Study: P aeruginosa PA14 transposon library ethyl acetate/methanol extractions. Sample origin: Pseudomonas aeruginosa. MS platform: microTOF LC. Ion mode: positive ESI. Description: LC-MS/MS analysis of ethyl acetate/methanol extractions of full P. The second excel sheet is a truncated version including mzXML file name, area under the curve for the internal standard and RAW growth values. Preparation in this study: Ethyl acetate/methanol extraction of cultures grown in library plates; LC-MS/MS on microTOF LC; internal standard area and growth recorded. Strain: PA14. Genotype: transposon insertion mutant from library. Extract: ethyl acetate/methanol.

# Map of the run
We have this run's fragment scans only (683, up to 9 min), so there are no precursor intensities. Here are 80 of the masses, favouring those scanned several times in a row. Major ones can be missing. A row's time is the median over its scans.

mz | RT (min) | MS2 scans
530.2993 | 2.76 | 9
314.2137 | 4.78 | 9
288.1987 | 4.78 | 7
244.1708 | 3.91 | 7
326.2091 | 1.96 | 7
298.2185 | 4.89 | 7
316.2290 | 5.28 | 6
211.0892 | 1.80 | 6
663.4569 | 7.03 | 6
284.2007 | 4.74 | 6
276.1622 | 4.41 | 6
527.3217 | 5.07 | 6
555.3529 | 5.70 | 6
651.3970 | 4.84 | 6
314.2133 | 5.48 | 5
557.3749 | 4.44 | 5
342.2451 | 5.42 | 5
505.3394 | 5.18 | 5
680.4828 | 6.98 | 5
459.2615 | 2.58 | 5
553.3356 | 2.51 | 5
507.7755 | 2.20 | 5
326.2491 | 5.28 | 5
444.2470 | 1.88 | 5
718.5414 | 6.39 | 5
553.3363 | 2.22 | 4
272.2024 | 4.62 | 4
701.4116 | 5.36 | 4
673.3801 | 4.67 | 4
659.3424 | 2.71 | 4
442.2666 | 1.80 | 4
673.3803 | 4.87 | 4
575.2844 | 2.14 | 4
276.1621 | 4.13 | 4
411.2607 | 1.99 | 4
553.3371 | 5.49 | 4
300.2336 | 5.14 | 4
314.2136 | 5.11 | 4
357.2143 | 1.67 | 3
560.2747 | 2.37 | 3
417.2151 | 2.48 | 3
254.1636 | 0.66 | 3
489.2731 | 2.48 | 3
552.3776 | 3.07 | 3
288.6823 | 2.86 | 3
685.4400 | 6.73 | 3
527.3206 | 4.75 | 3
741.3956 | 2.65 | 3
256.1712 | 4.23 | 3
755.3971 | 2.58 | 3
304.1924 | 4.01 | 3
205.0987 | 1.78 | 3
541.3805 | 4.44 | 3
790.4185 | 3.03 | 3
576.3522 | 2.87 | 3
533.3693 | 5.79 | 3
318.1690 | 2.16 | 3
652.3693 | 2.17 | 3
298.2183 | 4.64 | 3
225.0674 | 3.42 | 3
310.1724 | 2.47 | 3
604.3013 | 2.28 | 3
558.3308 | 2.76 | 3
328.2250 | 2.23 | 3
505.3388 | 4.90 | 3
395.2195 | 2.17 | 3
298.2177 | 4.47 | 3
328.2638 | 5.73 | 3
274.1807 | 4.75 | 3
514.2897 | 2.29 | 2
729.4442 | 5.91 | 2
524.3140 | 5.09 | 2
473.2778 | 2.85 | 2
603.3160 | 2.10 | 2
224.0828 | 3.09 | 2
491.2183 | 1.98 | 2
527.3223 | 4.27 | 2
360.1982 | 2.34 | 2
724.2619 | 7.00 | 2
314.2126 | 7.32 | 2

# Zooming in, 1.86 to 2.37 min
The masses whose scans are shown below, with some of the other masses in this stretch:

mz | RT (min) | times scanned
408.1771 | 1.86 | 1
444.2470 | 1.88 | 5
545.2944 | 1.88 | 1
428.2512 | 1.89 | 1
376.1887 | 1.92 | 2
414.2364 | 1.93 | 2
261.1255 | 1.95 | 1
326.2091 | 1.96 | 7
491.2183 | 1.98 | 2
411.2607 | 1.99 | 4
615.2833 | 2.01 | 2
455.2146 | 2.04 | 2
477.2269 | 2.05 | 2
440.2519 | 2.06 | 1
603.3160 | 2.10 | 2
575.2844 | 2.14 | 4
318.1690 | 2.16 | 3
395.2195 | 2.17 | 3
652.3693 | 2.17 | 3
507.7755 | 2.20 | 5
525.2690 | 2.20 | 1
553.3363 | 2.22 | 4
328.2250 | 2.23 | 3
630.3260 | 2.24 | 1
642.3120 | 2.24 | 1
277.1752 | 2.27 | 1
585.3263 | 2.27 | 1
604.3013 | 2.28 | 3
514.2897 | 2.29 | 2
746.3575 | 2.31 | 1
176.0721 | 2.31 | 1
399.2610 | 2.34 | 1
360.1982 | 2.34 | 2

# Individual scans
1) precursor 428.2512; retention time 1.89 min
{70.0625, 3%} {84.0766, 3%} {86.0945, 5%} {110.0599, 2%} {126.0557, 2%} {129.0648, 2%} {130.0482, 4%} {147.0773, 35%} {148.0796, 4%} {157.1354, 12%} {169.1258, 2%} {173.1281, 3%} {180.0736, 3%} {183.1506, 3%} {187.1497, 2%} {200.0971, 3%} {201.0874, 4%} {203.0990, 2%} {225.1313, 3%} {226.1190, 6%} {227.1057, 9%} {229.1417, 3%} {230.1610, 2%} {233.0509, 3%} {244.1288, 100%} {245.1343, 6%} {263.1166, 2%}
Likely formula C19H33N5O6 ([M+H]+, ion C19H34N5O6+). A better scan would help confirm this. Estimated probability 0.88.
Structure candidates for C19H33N5O6 [M+H]+, most likely first:
0.11 CCC(C)C(NC(=O)C(C)N)C(=O)N1CCCC1C(=O)NC(CCC(N)=O)C(=O)O (in silico)
0.07 CC(C)CC(NC(=O)C(C)N)C(=O)N1CCCC1C(=O)NC(CCC(N)=O)C(=O)O (in silico)
0.82 none of these
Assigned peaks:
86.0945: C5H12N+
147.0773: C5H11N2O3+
157.1354: C8H17N2O+
201.0874: C8H13N2O4+
226.1190: C10H16N3O3+
227.1057: C15H15O2+
244.1288: C10H18N3O4+ (loss of C9H16N2O2)

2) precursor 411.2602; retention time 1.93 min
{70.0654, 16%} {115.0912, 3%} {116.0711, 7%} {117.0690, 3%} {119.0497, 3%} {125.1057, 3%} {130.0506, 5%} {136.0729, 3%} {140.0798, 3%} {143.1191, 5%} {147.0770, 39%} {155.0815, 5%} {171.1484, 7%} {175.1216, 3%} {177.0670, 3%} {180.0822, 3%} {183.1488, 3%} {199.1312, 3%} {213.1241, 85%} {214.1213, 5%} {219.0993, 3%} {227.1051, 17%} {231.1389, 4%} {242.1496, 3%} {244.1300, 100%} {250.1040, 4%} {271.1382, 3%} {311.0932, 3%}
Likely CC(C)C(N)C(=O)NC(C(=O)N1CCCC1C(=O)N1CCCC1C(=O)O)C(C)C or a close isomer (C20H34N4O5, [M+H]+). Estimated probability 0.71.
Assigned peaks:
70.0654: C4H8N+
116.0711: C5H10NO2+
130.0506: C5H8NO3+
143.1191: C7H15N2O+
147.0770: C5H11N2O3+
155.0815: C7H11N2O2+
171.1484: C9H19N2O+
213.1241: C10H17N2O3+ (loss of C10H18N2O2)
214.1213: C14H16NO+
227.1051: C10H15N2O4+ (loss of C10H20N2O)
244.1300: C10H18N3O4+ (loss of C10H17NO)

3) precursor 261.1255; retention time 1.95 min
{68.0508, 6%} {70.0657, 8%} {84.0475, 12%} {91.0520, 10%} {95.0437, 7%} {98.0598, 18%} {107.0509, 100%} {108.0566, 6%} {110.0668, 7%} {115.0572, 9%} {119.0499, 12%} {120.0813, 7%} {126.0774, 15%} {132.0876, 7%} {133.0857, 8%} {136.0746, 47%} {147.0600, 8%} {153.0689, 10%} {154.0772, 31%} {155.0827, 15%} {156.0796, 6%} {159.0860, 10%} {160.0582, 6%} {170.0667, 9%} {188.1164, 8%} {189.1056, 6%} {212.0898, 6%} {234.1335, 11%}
Tentatively cyclo(tyrosyl-prolyl), O=C1NC(Cc2ccc(O)cc2)C(=O)N2CCCC12 or a related isomer (C14H16N2O3, [M+H]+). Estimated probability 0.56.
Assigned peaks:
68.0508: C4H6N+ (loss of C10H11NO3)
70.0657: C4H8N+ (loss of C10H9NO3)
91.0520: C2H7N2O2+ (loss of C12H10O)
98.0598: C5H8NO+ (loss of C9H9NO2)
107.0509: C7H7O+ (loss of C7H10N2O2)
119.0499: C8H7O+ (loss of C6H10N2O2)
120.0813: C8H10N+ (loss of C6H7NO3)
136.0746: C8H10NO+ (loss of C6H7NO2)
153.0689: C12H9+ (loss of C2H8N2O3)

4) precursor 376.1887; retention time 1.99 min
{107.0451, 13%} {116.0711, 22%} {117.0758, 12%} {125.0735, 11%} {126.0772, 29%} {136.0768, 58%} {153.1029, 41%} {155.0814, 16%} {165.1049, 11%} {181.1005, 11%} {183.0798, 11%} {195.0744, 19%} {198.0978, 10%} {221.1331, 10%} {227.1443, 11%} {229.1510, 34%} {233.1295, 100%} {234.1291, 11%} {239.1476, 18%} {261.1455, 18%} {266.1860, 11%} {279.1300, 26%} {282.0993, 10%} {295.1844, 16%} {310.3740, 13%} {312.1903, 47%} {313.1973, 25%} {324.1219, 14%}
Best ion formula, uncertain: C19H26N3O5+. A better scan would help confirm this. Estimated probability 0.68.
Structure candidates for C19H25N3O5 [M+H]+, most likely first:
0.24 Pro-Tyr-Pro, O=C(NC(Cc1ccc(O)cc1)C(=O)N1CCCC1C(=O)O)C1CCCN1
0.76 none of these
Assigned peaks:
107.0451: C2H7N2O3+
116.0711: C5H10NO2+
136.0768: C8H10NO+
153.1029: C8H13N2O+
155.0814: C7H11N2O2+
181.1005: C14H13+ (loss of C5H13N3O5)
183.0798: C13H11O+ (loss of C6H15N3O4)
195.0744: C9H11N2O3+ (loss of C10H15NO2)
221.1331: C17H17+ (loss of C2H9N3O5)
227.1443: C16H19O+ (loss of C3H7N3O4)
233.1295: C13H17N2O2+ (loss of C6H9NO3)
234.1291: C17H16N+

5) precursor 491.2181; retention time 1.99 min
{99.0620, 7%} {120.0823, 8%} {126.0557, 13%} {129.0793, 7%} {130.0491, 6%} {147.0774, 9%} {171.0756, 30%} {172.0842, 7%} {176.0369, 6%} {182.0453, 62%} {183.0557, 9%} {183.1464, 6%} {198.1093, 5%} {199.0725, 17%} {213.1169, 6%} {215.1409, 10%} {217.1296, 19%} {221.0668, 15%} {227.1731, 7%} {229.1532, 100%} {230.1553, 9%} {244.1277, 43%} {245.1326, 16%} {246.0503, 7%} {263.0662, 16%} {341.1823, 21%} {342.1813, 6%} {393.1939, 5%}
Best ion formula, uncertain: C20H35N4O8S+. Estimated probability 0.64.
Assigned peaks:
126.0557: C6H8NO2+
130.0491: C5H8NO3+
147.0774: C5H11N2O3+
171.0756: C7H11N2O3+
176.0369: C6H10NO3S+
182.0453: C8H8NO4+
198.1093: C5H16N3O5+
217.1296: C8H17N4O3+
227.1731: C12H23N2O2+
229.1532: C11H21N2O3+
244.1277: C10H18N3O4+
246.0503: C11H8N3O4+

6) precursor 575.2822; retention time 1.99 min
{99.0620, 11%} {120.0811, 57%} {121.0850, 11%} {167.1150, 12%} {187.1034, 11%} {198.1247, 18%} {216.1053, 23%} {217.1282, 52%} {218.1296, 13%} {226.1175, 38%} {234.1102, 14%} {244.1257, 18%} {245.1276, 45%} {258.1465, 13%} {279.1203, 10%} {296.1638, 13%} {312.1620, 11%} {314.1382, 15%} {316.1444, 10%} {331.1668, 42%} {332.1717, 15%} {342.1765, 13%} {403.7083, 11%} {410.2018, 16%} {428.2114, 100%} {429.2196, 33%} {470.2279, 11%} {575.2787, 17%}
Best ion formula, uncertain: C27H39N6O8+. Estimated probability 0.55.
Structure candidates for C27H38N6O8 [M+H]+, most likely first:
0.21 NC(=O)CCC(NC(=O)C1CCCN1C(=O)C1CCCN1C(=O)C(N)Cc1ccccc1)C(=O)NC(CO)C(=O)O
0.79 none of these
Assigned peaks:
120.0811: C8H10N+
167.1150: C4H15N4O3+
198.1247: C9H16N3O2+
217.1282: C8H17N4O3+
226.1175: C10H16N3O3+
244.1257: C5H18N5O6+
245.1276: C14H17N2O2+
342.1765: C14H24N5O5+
575.2787: precursor

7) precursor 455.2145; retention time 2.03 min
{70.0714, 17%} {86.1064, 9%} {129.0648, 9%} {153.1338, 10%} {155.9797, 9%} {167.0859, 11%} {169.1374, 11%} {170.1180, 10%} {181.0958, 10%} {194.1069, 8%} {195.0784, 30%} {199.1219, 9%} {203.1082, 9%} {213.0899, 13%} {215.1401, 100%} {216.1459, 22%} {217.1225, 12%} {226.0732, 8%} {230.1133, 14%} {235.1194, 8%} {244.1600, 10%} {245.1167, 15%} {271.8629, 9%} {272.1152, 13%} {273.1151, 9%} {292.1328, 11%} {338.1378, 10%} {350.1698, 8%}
Likely formula C20H30N4O8 ([M+H]+, ion C20H31N4O8+). A better scan would help confirm this. Estimated probability 0.92.
Structure candidates for C20H30N4O8 [M+H]+, most likely first:
0.20 CC(C)C(NC(=O)C1CCCN1C(=O)C(CCC(=O)O)NC(=O)C1CCC(=O)N1)C(=O)O (in silico)
0.80 none of these
Assigned peaks:
129.0648: C5H9N2O2+
167.0859: C13H11+
170.1180: C9H16NO2+
181.0958: C9H13N2O2+
199.1219: C13H15N2+
203.1082: C13H15O2+
213.0899: C14H13O2+
215.1401: C10H19N2O3+
217.1225: C14H17O2+
230.1133: C9H16N3O4+
245.1167: C15H17O3+
292.1328: C19H18NO2+
350.1698: C17H24N3O5+ (loss of C3H7NO3)

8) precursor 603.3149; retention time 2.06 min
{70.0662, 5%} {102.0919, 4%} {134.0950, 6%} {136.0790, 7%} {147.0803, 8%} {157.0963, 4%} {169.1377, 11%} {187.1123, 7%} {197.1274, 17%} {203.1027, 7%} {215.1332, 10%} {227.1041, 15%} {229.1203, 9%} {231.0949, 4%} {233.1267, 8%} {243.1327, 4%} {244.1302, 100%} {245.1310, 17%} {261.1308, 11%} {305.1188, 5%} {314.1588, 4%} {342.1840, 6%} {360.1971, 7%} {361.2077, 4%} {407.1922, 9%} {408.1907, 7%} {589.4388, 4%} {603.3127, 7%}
Likely CC(C)C(N)C(=O)N1CCCC1C(=O)NC(Cc1ccc(O)cc1)C(=O)N1CCCC1C(=O)NC(CCC(N)=O)C(=O)O or a close isomer (C29H42N6O8, [M+H]+). Estimated probability 0.74.
Assigned peaks:
70.0662: C4H8N+
102.0919: C5H12NO+
134.0950: C9H12N+
147.0803: C10H11O+
187.1123: C13H15O+
197.1274: C10H17N2O2+
360.1971: C24H26NO2+
603.3127: precursor

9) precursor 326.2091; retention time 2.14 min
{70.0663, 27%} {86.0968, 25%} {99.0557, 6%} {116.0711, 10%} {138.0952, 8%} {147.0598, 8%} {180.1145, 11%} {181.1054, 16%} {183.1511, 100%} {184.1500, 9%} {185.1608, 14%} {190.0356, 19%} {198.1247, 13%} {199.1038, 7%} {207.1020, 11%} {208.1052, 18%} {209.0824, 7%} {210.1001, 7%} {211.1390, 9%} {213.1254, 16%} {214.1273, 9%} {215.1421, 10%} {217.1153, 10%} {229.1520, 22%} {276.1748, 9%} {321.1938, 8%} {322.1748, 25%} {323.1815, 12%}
Best ion formula, uncertain: C16H28N3O4+. A better scan would help confirm this. Estimated probability 0.79.
Structure candidates for C16H27N3O4 [M+H]+, most likely first:
0.15 Pro-Ile-Pro, CCC(C)C(NC(=O)C1CCCN1)C(=O)N1CCCC1C(=O)O
0.13 Pro-Leu-Pro, CC(C)CC(NC(=O)C1CCCN1)C(=O)N1CCCC1C(=O)O
0.03 Pro-Pro-Ile, CCC(C)C(NC(=O)C1CCCN1C(=O)C1CCCN1)C(=O)O
0.69 none of these
Assigned peaks:
70.0663: C4H8N+
86.0968: C5H12N+
99.0557: C4H7N2O+
116.0711: C5H10NO2+
183.1511: C10H19N2O+ (loss of C6H9NO3)
198.1247: C9H16N3O2+ (loss of C7H12O2)
207.1020: C12H15O3+ (loss of C4H13N3O)
209.0824: C11H13O4+ (loss of C5H15N3)
215.1421: C15H19O+
229.1520: C11H21N2O3+ (loss of C5H7NO)

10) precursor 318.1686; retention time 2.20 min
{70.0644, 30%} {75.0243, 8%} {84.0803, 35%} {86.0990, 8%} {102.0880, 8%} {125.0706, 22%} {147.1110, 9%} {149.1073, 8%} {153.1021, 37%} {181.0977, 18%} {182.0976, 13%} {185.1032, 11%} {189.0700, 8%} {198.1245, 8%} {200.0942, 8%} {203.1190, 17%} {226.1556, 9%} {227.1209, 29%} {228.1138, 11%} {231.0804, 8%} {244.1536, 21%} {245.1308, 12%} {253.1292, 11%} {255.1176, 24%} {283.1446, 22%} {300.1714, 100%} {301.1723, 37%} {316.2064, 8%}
Best ion formula, uncertain: C18H24NO4+. A better scan would help confirm this. Much of the strong signal is not assigned to this ion.

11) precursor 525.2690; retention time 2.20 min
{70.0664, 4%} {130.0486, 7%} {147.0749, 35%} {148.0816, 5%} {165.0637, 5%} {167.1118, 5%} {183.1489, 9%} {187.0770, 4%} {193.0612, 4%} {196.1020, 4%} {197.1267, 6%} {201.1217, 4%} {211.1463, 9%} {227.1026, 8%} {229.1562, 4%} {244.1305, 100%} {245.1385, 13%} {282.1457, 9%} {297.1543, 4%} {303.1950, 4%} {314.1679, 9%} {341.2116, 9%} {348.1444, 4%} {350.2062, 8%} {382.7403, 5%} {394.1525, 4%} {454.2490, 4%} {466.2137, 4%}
Likely formula C23H36N6O8 ([M+H]+, ion C23H37N6O8+). Estimated probability 0.80. Class: Polypeptides. A better scan would help confirm this.
Assigned peaks:
70.0664: C4H8N+
183.1489: C10H19N2O+
193.0612: C9H9N2O3+
348.1444: C18H22NO6+ (loss of C5H15N5O2)
466.2137: C22H32N3O8+ (loss of CH5N3)

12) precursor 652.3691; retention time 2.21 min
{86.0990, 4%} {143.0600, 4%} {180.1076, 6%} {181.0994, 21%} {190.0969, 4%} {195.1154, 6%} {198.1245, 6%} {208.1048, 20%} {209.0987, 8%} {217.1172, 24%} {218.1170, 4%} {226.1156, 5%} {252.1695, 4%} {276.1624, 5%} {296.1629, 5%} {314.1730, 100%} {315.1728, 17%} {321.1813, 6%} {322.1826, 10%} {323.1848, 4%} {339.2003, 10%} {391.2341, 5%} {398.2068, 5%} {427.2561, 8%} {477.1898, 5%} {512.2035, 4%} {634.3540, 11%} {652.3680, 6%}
Likely formula C30H49N7O9 ([M+H]+, ion C30H50N7O9+). Estimated probability 0.86.
Structure candidates for C30H49N7O9 [M+H]+, most likely first:
0.13 CC(C)CC(NC(=O)C1CCCN1C(=O)C(N)CCC(N)=O)C(=O)N1CCCC1C(=O)N1CCCC1C(=O)NC(C(=O)O)C(C)O (in silico)
0.87 none of these
Assigned peaks:
143.0600: C9H7N2+
181.0994: C14H13+
195.1154: C15H15+
198.1245: C9H16N3O2+
208.1048: C5H14N5O4+
226.1156: C5H16N5O5+
477.1898: C23H29N2O9+ (loss of C7H21N5)
634.3540: C30H48N7O8+ (loss of H2O)
652.3680: precursor

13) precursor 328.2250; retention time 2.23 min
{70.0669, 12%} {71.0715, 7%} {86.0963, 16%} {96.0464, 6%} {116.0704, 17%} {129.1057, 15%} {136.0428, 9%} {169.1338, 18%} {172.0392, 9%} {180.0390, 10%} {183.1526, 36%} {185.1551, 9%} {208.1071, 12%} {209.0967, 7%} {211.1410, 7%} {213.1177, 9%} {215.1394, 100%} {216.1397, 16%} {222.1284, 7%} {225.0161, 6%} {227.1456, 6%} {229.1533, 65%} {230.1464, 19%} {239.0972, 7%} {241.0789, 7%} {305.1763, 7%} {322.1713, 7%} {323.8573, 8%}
Best ion formula, uncertain: C16H30N3O4+. Estimated probability 0.58.
Structure candidates for C16H29N3O4 [M+H]+, most likely first:
0.15 Ile-Pro-Val, CCC(C)C(N)C(=O)N1CCCC1C(=O)NC(C(=O)O)C(C)C
0.09 CCC(C)C(NC(=O)C1CCCN1C(=O)C(N)C(C)C)C(=O)O
0.05 Leu-Pro-Val, CC(C)CC(N)C(=O)N1CCCC1C(=O)NC(C(=O)O)C(C)C
0.71 none of these
Assigned peaks:
70.0669: C4H8N+
86.0963: C5H12N+
116.0704: C5H10NO2+
169.1338: C9H17N2O+ (loss of C7H13NO3)
172.0392: C10H6NO2+
215.1394: C10H19N2O3+ (loss of C6H11NO)
216.1397: C14H18NO+
229.1533: C11H21N2O3+ (loss of C5H9NO)

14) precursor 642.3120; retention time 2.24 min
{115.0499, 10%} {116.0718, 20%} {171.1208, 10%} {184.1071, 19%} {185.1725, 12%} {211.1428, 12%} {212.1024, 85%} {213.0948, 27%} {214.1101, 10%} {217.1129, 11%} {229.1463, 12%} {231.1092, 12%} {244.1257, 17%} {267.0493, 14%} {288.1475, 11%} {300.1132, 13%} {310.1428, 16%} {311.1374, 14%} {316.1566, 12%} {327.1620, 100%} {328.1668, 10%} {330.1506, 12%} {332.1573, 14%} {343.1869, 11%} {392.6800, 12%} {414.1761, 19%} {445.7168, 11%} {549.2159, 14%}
Best ion formula, uncertain: C31H48NO13+. Estimated probability 0.53.
Assigned peaks:
213.0948: C7H17O7+
267.0493: C12H11O7+
288.1475: C13H22NO6+
310.1428: C19H20NO3+
330.1506: C22H20NO2+
332.1573: C11H26NO10+
343.1869: C21H27O4+
414.1761: C19H28NO9+

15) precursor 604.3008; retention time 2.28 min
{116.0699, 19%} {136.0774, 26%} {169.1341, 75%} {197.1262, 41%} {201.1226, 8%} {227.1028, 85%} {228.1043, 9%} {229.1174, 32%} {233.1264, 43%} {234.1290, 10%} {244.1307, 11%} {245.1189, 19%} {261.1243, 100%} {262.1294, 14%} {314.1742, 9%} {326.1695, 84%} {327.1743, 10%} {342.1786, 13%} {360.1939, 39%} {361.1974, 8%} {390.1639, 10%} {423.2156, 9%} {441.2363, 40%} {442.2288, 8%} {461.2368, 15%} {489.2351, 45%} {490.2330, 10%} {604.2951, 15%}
Likely formula C29H41N5O9 ([M+H]+, ion C29H42N5O9+). A better scan would help confirm this. Estimated probability 0.73.
Structure candidates for C29H41N5O9 [M+H]+, most likely first:
0.39 beta-casochemotide-1, CC(C)C(NC(=O)C1CCCN1C(=O)C(N)Cc1ccc(O)cc1)C(=O)NC(CCC(=O)O)C(=O)N1CCCC1C(=O)O
0.61 none of these
Assigned peaks:
116.0699: C5H10NO2+
136.0774: C8H10NO+
169.1341: C9H17N2O+
201.1226: C9H17N2O3+
227.1028: C10H15N2O4+
229.1174: C10H17N2O4+
245.1189: C15H17O3+
461.2368: C23H33N4O6+ (loss of C6H9NO3)
489.2351: C24H33N4O7+ (loss of C5H9NO2)
604.2951: precursor

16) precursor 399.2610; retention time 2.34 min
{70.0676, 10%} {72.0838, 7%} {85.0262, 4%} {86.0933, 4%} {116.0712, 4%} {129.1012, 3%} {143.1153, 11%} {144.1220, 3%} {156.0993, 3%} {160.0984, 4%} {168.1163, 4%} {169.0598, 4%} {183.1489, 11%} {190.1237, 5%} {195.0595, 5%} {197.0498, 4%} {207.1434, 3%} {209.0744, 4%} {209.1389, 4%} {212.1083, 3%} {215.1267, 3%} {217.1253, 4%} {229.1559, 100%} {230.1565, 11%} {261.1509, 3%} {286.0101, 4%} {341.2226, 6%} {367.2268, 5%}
Likely formula C19H34N4O5 ([M+H]+, ion C19H35N4O5+). Estimated probability 0.77.
Structure candidates for C19H34N4O5 [M+H]+, most likely first:
0.15 CCC(C)C(NC(=O)C1CCCN1C(=O)C(NC(=O)C(C)N)C(C)C)C(=O)O
0.85 none of these
Assigned peaks:
160.0984: C7H14NO3+
183.1489: C10H19N2O+
190.1237: C12H16NO+

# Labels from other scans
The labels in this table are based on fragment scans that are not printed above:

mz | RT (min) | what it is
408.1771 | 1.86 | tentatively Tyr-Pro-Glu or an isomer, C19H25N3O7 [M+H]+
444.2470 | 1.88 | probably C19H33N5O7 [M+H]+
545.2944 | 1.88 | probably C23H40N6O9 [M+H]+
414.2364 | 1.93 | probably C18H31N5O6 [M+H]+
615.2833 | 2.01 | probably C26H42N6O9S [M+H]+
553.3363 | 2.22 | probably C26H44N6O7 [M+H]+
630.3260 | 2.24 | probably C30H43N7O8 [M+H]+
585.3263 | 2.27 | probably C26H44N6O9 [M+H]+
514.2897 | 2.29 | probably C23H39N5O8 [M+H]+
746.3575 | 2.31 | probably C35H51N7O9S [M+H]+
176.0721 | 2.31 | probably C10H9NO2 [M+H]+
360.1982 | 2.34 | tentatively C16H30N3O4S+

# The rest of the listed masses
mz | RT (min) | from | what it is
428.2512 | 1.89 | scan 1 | probably C19H33N5O6 [M+H]+
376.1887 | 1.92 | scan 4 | tentatively C19H26N3O5+
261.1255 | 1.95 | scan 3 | tentatively cyclo(tyrosyl-prolyl) or an isomer, C14H16N2O3 [M+H]+
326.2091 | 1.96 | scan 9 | tentatively C16H28N3O4+
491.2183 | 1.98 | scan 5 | tentatively C20H35N4O8S+
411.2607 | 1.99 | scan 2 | likely CC(C)C(N)C(=O)NC(C(=O)N1CCCC1C(=O)N1CCCC1C(=O)O)C(C)C or an isomer, C20H34N4O5 [M+H]+
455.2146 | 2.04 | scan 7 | probably C20H30N4O8 [M+H]+
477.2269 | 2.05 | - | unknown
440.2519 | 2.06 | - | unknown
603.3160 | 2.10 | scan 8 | likely CC(C)C(N)C(=O)N1CCCC1C(=O)NC(Cc1ccc(O)cc1)C(=O)N1CCCC1C(=O)NC(CCC(N)=O)C(=O)O or an isomer, C29H42N6O8 [M+H]+
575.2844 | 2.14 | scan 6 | tentatively C27H39N6O8+
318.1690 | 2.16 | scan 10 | tentatively C18H24NO4+ (the spectrum may be mixed)
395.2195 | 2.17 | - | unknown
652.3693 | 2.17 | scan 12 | probably C30H49N7O9 [M+H]+
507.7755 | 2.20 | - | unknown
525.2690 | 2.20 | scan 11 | probably C23H36N6O8 [M+H]+
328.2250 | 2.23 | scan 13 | tentatively C16H30N3O4+
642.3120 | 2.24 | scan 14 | tentatively C31H48NO13+
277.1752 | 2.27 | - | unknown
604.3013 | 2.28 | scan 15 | probably C29H41N5O9 [M+H]+
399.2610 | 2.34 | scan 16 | probably C19H34N4O5 [M+H]+